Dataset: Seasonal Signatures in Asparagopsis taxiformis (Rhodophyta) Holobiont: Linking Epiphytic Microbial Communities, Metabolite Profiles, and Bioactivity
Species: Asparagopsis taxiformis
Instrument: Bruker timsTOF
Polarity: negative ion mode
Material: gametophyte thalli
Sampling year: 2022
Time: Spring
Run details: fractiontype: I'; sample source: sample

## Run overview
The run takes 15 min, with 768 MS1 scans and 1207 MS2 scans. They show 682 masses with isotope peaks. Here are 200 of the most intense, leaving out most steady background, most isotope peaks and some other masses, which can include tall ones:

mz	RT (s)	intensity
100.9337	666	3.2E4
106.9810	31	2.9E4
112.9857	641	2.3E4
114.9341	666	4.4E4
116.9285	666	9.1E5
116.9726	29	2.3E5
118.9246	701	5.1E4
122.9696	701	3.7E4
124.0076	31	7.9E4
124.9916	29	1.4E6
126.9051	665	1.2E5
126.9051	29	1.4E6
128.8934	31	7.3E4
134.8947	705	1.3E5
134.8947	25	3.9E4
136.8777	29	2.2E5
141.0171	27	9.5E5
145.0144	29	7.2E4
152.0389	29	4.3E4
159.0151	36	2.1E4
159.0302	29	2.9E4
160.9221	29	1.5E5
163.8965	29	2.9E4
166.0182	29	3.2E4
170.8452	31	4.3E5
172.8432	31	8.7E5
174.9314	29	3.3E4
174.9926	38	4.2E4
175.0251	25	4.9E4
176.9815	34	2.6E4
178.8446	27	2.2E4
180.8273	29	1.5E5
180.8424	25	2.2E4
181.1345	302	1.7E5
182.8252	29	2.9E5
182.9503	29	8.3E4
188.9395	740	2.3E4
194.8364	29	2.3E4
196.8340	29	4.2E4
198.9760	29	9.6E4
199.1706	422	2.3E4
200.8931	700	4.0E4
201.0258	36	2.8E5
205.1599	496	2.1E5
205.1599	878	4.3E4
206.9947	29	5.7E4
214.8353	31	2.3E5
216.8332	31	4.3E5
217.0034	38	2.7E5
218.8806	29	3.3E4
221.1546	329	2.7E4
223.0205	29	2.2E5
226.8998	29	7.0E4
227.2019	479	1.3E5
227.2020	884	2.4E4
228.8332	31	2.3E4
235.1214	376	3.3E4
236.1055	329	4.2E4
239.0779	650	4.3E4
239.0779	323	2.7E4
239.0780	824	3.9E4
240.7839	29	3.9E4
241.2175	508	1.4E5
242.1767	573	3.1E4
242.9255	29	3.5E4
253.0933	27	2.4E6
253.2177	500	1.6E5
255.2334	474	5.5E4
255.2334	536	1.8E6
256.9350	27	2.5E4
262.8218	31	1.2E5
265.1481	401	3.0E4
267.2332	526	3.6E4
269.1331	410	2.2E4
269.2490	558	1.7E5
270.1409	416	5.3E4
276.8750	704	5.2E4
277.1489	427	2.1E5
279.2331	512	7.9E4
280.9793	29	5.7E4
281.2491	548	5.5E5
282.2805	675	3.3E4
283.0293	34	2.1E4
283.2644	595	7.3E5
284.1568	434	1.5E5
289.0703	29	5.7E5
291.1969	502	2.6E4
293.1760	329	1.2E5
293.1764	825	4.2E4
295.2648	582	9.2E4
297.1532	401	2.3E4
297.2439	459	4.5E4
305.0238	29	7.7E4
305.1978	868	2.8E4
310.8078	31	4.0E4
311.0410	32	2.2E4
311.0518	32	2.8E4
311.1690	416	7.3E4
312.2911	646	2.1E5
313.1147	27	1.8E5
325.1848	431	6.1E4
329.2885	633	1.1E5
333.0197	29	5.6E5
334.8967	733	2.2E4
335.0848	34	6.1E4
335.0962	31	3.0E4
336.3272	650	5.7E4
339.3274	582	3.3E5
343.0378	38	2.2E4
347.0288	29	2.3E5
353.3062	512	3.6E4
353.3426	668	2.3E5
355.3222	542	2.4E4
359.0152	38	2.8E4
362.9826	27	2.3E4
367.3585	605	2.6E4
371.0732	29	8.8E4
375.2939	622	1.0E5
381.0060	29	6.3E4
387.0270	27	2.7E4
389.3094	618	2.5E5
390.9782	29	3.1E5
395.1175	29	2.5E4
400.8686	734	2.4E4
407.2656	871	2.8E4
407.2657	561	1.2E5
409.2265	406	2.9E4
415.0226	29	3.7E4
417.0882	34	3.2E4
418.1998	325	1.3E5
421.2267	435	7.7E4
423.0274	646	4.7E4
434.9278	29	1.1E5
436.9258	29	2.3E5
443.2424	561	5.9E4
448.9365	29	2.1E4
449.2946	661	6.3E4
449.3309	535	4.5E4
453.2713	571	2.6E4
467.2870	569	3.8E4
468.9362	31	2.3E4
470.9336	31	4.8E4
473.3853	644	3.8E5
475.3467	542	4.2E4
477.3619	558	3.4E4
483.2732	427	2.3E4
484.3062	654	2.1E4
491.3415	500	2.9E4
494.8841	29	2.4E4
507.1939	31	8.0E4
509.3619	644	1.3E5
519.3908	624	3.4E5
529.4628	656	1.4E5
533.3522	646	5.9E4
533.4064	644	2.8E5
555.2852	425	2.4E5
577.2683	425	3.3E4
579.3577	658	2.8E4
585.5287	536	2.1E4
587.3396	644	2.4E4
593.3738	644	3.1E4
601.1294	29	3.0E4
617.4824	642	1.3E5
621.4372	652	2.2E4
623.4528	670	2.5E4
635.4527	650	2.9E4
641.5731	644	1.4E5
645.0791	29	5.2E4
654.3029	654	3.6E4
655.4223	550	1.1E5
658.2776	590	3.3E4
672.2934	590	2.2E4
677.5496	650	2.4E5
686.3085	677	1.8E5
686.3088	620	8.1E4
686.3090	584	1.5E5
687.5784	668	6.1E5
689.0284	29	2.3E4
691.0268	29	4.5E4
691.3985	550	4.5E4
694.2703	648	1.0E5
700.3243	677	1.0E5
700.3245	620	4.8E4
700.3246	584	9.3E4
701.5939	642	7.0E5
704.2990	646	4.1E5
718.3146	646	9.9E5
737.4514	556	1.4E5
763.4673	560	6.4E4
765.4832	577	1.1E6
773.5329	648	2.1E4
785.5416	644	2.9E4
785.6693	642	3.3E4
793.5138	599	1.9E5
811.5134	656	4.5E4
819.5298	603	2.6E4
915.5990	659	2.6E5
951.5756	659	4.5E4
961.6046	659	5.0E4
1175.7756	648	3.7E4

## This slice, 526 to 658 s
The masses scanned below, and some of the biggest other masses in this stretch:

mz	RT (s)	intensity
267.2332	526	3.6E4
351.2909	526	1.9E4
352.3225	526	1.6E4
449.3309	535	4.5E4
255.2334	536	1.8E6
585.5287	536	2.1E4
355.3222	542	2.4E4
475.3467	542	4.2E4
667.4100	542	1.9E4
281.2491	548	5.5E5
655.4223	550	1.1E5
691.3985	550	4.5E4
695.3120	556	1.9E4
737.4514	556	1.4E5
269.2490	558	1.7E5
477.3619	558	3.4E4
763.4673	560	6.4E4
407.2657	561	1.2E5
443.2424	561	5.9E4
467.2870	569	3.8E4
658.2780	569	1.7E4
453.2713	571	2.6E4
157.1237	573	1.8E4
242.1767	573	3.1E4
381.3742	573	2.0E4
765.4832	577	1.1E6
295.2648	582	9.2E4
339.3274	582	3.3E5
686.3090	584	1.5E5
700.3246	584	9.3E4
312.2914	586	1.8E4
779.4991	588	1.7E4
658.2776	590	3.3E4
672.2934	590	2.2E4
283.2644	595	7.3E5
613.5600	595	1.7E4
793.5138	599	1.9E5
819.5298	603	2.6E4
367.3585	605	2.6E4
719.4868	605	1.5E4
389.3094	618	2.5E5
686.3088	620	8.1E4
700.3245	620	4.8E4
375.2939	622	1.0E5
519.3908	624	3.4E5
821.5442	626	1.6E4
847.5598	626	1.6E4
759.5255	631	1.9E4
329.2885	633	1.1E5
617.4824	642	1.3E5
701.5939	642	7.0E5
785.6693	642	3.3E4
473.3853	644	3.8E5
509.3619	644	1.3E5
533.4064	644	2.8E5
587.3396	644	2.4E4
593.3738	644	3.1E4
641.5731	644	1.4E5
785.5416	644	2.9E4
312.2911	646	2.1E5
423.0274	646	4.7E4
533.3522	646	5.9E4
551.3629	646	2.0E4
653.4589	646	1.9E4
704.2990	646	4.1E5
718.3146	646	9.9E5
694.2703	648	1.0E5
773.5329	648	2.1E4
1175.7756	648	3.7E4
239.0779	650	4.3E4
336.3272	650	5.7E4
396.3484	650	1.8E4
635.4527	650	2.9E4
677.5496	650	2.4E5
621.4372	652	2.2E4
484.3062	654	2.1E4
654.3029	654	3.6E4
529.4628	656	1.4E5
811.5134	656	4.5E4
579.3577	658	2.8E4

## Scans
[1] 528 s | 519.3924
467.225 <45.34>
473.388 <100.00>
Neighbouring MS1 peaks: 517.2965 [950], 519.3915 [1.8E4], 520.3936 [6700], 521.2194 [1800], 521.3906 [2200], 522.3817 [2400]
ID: Ion formula probably C28H55O8-. A better scan would help confirm this.

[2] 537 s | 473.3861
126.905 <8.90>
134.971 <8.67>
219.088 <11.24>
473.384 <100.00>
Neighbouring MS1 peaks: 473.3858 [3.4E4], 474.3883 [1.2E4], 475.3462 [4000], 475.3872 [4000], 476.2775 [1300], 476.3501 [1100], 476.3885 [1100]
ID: Ion formula probably C27H53O6-. This ion alone may not settle the call.

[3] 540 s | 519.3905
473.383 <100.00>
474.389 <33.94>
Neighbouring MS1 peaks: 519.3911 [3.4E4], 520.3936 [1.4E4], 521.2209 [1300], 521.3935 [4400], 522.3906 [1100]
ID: Ion formula probably C28H55O8-.

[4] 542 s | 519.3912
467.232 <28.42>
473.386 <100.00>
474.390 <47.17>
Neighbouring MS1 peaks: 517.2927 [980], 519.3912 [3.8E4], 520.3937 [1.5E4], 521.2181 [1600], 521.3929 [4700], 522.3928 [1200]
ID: Ion formula probably C28H55O8-. Confidence 0.67.
Peaks:
m/z 473.386 C27H53O6- loss of CH2O2

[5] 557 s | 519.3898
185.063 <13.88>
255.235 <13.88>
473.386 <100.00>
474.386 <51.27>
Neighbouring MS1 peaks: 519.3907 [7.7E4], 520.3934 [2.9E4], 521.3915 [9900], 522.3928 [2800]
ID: The ion is C28H55O8-. Confidence 0.93.
Peaks:
m/z 473.386 C27H53O6- loss of CH2O2

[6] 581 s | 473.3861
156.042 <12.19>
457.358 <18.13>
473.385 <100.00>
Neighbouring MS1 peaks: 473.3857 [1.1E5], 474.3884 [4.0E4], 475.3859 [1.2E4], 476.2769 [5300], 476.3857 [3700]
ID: Ion formula probably C27H53O6-. This ion alone may not settle the call.

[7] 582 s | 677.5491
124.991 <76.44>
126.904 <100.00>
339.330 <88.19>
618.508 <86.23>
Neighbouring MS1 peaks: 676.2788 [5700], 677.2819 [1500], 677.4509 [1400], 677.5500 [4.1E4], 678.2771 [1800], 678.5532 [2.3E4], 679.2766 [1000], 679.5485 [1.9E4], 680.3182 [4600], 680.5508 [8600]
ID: Reads as inorganic or metal-containing ion. A better scan would help confirm this. Confidence 0.78.

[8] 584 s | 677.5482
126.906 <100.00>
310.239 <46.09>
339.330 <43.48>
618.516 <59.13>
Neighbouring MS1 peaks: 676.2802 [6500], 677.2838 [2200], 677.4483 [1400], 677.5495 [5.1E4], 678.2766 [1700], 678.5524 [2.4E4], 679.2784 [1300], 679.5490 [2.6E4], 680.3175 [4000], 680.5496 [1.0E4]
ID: Reads as inorganic or metal-containing ion. A better scan would help confirm this. Confidence 0.78.

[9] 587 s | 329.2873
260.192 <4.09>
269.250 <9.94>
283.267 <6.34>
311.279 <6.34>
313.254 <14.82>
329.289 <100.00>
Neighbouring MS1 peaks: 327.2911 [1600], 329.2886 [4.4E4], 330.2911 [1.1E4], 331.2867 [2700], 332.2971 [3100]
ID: Ion formula probably C20H41OS-. A better scan would help confirm this.

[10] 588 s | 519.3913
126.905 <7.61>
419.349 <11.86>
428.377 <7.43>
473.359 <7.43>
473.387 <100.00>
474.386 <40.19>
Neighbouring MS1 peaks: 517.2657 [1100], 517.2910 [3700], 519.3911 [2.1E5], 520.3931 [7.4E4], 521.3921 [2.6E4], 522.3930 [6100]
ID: The ion is C28H55O8-. A better scan would help confirm this. Confidence 0.95.
Peaks:
m/z 473.387 C27H53O6- loss of CH2O2

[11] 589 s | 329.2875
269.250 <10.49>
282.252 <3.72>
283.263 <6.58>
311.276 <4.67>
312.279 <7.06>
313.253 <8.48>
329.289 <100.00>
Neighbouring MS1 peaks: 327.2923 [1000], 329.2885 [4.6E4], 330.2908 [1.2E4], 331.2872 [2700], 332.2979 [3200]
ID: Ion formula probably C20H41OS-. A better scan would help confirm this.

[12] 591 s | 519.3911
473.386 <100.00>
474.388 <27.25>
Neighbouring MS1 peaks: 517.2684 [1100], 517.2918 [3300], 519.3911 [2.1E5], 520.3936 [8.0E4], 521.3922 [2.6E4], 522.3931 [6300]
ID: Ion formula probably C28H55O8-. Confidence 0.72.
Peaks:
m/z 473.386 C27H53O6- loss of CH2O2

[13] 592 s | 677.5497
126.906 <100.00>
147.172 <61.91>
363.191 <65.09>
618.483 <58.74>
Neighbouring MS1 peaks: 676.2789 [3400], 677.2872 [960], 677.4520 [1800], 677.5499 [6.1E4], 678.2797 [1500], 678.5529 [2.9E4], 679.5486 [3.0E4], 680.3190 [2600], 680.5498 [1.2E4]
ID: Reads as inorganic or metal-containing ion. A better scan would help confirm this. Confidence 0.78.

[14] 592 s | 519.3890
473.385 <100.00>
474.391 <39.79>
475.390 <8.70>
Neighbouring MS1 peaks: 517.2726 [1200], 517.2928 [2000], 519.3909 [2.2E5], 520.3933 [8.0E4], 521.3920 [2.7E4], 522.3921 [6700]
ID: Ion formula probably C28H55O8-. Confidence 0.72.
Peaks:
m/z 473.385 C27H53O6- loss of CH2O2

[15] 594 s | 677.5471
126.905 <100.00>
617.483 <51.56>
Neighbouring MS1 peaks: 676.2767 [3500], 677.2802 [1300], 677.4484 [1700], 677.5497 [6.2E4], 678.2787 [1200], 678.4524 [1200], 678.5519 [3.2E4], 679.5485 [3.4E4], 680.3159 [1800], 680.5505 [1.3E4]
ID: Reads as inorganic or metal-containing ion. A better scan would help confirm this. Confidence 0.78.

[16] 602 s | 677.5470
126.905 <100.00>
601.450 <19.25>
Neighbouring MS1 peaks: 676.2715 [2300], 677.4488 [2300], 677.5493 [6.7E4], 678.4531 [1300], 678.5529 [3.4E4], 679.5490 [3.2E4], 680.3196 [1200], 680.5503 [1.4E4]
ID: Reads as inorganic or metal-containing ion. A better scan would help confirm this. Confidence 0.78.

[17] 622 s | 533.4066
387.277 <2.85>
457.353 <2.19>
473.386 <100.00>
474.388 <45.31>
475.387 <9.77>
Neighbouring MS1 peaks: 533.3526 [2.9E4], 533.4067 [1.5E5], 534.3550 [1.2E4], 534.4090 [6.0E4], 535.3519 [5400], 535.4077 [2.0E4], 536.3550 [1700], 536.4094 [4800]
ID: Ion formula probably C29H57O8-. This ion alone may not settle the call. Confidence 0.65.
Peaks:
m/z 473.386 C27H53O6- loss of C2H4O2

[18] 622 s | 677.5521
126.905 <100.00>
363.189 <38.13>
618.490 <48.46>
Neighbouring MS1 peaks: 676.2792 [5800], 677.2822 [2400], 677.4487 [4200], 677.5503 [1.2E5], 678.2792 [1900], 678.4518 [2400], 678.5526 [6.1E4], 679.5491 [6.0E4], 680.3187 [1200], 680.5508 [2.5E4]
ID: Reads as inorganic or metal-containing ion. A better scan would help confirm this. Confidence 0.78.

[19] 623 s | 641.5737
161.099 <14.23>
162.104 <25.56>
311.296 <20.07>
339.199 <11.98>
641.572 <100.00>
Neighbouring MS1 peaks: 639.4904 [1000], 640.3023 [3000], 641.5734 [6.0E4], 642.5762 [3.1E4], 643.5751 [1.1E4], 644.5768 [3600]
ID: The ion is C39H77O6-. A better scan would help confirm this.

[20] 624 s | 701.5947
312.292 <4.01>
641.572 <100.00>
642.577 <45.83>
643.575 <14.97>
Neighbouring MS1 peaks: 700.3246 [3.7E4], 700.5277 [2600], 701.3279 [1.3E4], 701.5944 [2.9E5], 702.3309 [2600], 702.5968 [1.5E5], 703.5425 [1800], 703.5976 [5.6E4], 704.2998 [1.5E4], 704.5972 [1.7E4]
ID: Ion formula probably C41H81O8-. This ion alone may not settle the call. Confidence 0.70.
Peaks:
m/z 641.572 C39H77O6- loss of C2H4O2

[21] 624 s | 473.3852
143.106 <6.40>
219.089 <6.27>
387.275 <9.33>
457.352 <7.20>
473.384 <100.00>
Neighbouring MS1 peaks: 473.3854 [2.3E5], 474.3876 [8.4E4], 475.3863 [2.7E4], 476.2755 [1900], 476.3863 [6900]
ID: Appears at about the same time as scan 17, and the two masses fit one molecule, C27H54O6, as [M+CH3COO]- there and [M-H]- here. That would make the ion C27H53O6-.
Peaks:
m/z 387.275 C21H39O6- loss of C6H14
m/z 457.352 C26H49O6- loss of CH4
m/z 473.384 precursor

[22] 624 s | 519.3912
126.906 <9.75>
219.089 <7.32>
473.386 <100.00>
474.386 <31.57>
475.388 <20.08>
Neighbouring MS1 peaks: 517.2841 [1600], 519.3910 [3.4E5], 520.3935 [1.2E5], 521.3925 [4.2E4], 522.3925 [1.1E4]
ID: The ion is C28H55O8-. A better scan would help confirm this. Confidence 0.96.
Peaks:
m/z 473.386 C27H53O6- loss of CH2O2

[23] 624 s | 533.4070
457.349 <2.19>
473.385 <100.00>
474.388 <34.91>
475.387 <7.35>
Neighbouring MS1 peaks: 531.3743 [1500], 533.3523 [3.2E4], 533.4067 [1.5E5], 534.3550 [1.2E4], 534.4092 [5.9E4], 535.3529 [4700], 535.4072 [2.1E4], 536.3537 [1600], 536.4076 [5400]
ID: Ion formula probably C29H57O8-. This ion alone may not settle the call. Confidence 0.62.
Peaks:
m/z 473.385 C27H53O6- loss of C2H4O2

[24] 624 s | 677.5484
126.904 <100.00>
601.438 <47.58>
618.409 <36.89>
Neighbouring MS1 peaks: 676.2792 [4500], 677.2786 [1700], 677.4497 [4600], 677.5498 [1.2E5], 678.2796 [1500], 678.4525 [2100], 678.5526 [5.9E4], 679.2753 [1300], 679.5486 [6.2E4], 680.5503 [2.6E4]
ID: Reads as inorganic or metal-containing ion. A better scan would help confirm this. Confidence 0.78.

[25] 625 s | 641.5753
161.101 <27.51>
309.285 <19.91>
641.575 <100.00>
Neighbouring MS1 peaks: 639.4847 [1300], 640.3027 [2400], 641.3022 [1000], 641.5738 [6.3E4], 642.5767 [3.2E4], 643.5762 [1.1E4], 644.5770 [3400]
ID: Elutes with scan 20, whose fragments include this mass, so it may be a piece formed before the scan. Going by this scan only: Ion formula probably C39H77O6-. A better scan would help confirm this.

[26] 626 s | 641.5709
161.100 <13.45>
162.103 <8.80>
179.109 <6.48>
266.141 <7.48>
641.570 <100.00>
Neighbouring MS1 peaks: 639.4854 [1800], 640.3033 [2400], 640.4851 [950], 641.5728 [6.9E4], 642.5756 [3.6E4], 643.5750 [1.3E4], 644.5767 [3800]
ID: Comes out with scan 20, which has this ion among its fragments, so it may be a piece broken off in the ion source. Without that clue: Ion formula probably C39H77O6-. A better scan would help confirm this.

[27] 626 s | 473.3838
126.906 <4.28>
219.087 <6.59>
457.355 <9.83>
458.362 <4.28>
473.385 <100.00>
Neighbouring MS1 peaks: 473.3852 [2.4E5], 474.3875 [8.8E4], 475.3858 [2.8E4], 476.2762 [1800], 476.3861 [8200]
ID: Elutes with scan 17, and the two masses fit one molecule, C27H54O6, as [M+CH3COO]- there and [M-H]- here. The ion is then C27H53O6-.
Peaks:
m/z 219.087 C9H15O6-
m/z 457.355 C26H49O6- loss of CH4
m/z 473.385 precursor

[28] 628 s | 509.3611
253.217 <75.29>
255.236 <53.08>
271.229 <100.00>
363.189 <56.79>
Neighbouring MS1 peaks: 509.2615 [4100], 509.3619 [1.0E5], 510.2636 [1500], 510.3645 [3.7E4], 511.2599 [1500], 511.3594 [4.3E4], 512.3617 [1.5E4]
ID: Appears at about the same time as scan 17, and the two masses fit one molecule, C27H54O6, as [M+CH3COO]- there and [M+Cl]- here. That would make the ion C27H54ClO6-.
Peaks:
m/z 253.217 C16H29O2-
m/z 271.229 C16H31O3-

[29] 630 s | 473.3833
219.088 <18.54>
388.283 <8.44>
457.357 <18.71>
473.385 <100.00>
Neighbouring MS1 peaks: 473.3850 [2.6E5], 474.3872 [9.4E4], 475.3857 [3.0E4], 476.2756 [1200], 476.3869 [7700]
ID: Appears at about the same time as scan 17, and the two masses fit one molecule, C27H54O6, as [M+CH3COO]- there and [M-H]- here. That would make the ion C27H53O6-.
Peaks:
m/z 219.088 C9H15O6-
m/z 473.385 precursor

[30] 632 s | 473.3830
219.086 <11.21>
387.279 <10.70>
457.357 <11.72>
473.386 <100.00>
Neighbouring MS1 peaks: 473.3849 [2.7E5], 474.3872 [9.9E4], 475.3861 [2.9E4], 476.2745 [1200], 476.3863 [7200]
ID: Comes out with scan 17, and together they fit one molecule, C27H54O6, as [M+CH3COO]- there and [M-H]- here. That would make the ion C27H53O6-.

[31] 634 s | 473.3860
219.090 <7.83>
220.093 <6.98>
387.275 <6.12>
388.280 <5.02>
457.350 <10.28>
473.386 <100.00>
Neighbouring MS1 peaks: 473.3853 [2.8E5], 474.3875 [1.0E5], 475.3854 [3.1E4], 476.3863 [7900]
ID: Elutes with scan 17, and the two masses fit one molecule, C27H54O6, as [M+CH3COO]- there and [M-H]- here. That would make the ion C27H53O6-.

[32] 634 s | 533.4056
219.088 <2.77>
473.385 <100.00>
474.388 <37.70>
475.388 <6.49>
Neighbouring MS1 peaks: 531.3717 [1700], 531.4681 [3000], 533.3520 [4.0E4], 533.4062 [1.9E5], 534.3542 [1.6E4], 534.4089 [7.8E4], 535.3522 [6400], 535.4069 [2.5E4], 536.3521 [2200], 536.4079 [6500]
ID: Ion formula probably C29H57O8-. This ion alone may not settle the call. Confidence 0.75.
Peaks:
m/z 473.385 C27H53O6- loss of C2H4O2

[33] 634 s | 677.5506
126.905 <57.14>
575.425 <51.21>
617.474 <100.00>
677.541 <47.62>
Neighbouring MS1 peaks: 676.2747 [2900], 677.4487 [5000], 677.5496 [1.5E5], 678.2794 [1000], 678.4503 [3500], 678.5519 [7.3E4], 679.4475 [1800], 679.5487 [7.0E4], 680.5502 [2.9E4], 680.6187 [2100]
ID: Reads as inorganic or metal-containing ion. A better scan would help confirm this. Confidence 0.78.

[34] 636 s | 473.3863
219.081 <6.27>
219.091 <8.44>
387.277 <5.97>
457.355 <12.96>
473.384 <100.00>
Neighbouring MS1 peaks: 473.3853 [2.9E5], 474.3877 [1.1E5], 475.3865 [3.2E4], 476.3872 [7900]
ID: This mass peaks at the same time as that of scan 17, and the two masses fit one molecule, C27H54O6, as [M+CH3COO]- there and [M-H]- here. The ion is then C27H53O6-.
Peaks:
m/z 387.277 C21H39O6- loss of C6H14
m/z 457.355 C26H49O6- loss of CH4
m/z 473.384 precursor

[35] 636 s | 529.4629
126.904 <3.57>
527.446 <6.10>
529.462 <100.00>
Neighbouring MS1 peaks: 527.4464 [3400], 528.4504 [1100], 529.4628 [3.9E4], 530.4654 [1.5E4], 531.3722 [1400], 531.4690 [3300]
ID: Ion formula probably C35H61O3-.

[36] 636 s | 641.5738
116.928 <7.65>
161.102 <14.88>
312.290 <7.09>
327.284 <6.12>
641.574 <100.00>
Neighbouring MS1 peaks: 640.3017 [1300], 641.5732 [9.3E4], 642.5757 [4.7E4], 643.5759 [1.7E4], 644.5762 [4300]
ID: Appears at about the same time as scan 20, which has this ion among its fragments, so it may be a piece broken off in the ion source. Going by this scan only: Ion formula probably C39H77O6-. A better scan would help confirm this.

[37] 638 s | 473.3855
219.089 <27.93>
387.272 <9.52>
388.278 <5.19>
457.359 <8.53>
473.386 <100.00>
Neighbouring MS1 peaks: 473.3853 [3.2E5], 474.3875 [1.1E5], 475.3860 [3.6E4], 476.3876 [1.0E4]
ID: This mass peaks at the same time as that of scan 17, and the two masses fit one molecule, C27H54O6, as [M+CH3COO]- there and [M-H]- here. That would make the ion C27H53O6-.

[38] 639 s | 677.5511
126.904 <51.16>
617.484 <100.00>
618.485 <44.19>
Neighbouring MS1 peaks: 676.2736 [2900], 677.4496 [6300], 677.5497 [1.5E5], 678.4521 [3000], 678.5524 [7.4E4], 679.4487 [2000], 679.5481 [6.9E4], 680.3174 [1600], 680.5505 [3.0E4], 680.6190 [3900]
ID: Reads as inorganic or metal-containing ion. A better scan would help confirm this. Confidence 0.78.

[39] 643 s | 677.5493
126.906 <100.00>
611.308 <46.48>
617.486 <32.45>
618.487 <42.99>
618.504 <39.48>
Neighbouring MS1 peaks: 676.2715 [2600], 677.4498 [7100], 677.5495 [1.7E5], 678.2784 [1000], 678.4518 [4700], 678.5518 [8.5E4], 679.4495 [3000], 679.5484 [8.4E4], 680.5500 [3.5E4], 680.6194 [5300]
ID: Reads as inorganic or metal-containing ion. A better scan would help confirm this. Confidence 0.78.

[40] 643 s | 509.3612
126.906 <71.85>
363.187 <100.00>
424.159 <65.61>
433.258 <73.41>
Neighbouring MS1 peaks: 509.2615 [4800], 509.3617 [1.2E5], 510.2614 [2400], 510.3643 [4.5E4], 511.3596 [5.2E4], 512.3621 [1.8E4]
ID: This mass peaks at the same time as that of scan 17, and the two masses fit one molecule, C27H54O6, as [M+CH3COO]- there and [M+Cl]- here. So this ion is probably C27H54ClO6-.

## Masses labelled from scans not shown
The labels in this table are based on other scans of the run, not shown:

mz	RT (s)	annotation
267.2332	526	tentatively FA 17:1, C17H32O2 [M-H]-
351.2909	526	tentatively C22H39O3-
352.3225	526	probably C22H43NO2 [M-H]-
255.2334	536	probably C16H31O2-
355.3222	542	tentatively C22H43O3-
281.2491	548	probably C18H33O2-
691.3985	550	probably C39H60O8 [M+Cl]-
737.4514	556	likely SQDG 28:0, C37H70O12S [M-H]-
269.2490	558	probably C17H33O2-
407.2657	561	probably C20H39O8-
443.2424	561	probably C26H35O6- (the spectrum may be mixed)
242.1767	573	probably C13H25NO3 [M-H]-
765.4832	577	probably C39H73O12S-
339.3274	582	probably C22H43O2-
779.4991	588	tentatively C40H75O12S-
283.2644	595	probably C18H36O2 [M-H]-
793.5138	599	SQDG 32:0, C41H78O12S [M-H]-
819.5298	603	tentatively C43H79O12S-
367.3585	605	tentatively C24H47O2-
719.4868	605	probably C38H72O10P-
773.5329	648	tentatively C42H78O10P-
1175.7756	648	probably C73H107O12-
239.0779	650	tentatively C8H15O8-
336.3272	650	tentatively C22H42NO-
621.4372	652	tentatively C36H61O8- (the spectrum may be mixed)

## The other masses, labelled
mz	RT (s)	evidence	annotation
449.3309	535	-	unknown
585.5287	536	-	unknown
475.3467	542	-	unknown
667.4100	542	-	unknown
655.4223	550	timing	probably [M-H]- of the molecule that gives 691.3985 (C39H60O8)
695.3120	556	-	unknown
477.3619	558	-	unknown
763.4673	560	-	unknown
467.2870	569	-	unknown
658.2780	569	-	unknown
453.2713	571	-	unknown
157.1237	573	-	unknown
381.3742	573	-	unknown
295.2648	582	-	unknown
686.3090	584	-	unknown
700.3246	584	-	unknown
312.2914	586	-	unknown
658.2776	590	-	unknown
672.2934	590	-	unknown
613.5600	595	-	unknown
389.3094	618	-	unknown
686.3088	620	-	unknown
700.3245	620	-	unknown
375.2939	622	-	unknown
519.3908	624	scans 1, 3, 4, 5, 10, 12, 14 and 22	tentatively C28H55O8-
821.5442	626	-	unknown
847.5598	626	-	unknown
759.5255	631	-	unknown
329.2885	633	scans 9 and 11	tentatively C20H41OS-
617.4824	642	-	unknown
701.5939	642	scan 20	tentatively C41H81O8-
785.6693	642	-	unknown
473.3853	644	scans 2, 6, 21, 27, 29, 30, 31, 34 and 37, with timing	probably [M-H]- of the molecule that gives 533.4064 (tentatively C27H54O6)
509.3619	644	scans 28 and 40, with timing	probably [M+Cl]- of the molecule that gives 533.4064 (tentatively C27H54O6)
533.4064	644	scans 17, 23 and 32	tentatively C29H57O8-, which with 473.3853 and 509.3619 fits [M+CH3COO]- of C27H54O6
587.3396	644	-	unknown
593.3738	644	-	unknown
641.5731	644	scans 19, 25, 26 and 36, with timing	C39H77O6-, probably an in-source fragment of the molecule that gives 701.5939 (tentatively C41H81O8-)
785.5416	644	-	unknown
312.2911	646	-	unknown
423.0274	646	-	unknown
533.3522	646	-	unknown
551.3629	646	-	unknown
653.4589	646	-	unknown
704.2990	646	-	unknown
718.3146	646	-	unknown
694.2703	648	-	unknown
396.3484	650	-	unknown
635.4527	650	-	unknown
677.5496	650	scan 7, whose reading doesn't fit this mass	unknown
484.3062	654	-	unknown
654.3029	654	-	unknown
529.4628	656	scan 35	tentatively C35H61O3-
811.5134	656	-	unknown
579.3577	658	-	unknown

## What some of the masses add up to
- At 550 s, 2 masses probably come from one molecule, C39H60O8: 691.3985 [M+Cl]- and 655.4223 [M-H]-.
- At 644 s, 3 masses probably come from one molecule, C27H54O6: 533.4064 [M+CH3COO]-, 473.3853 [M-H]- and 509.3619 [M+Cl]-.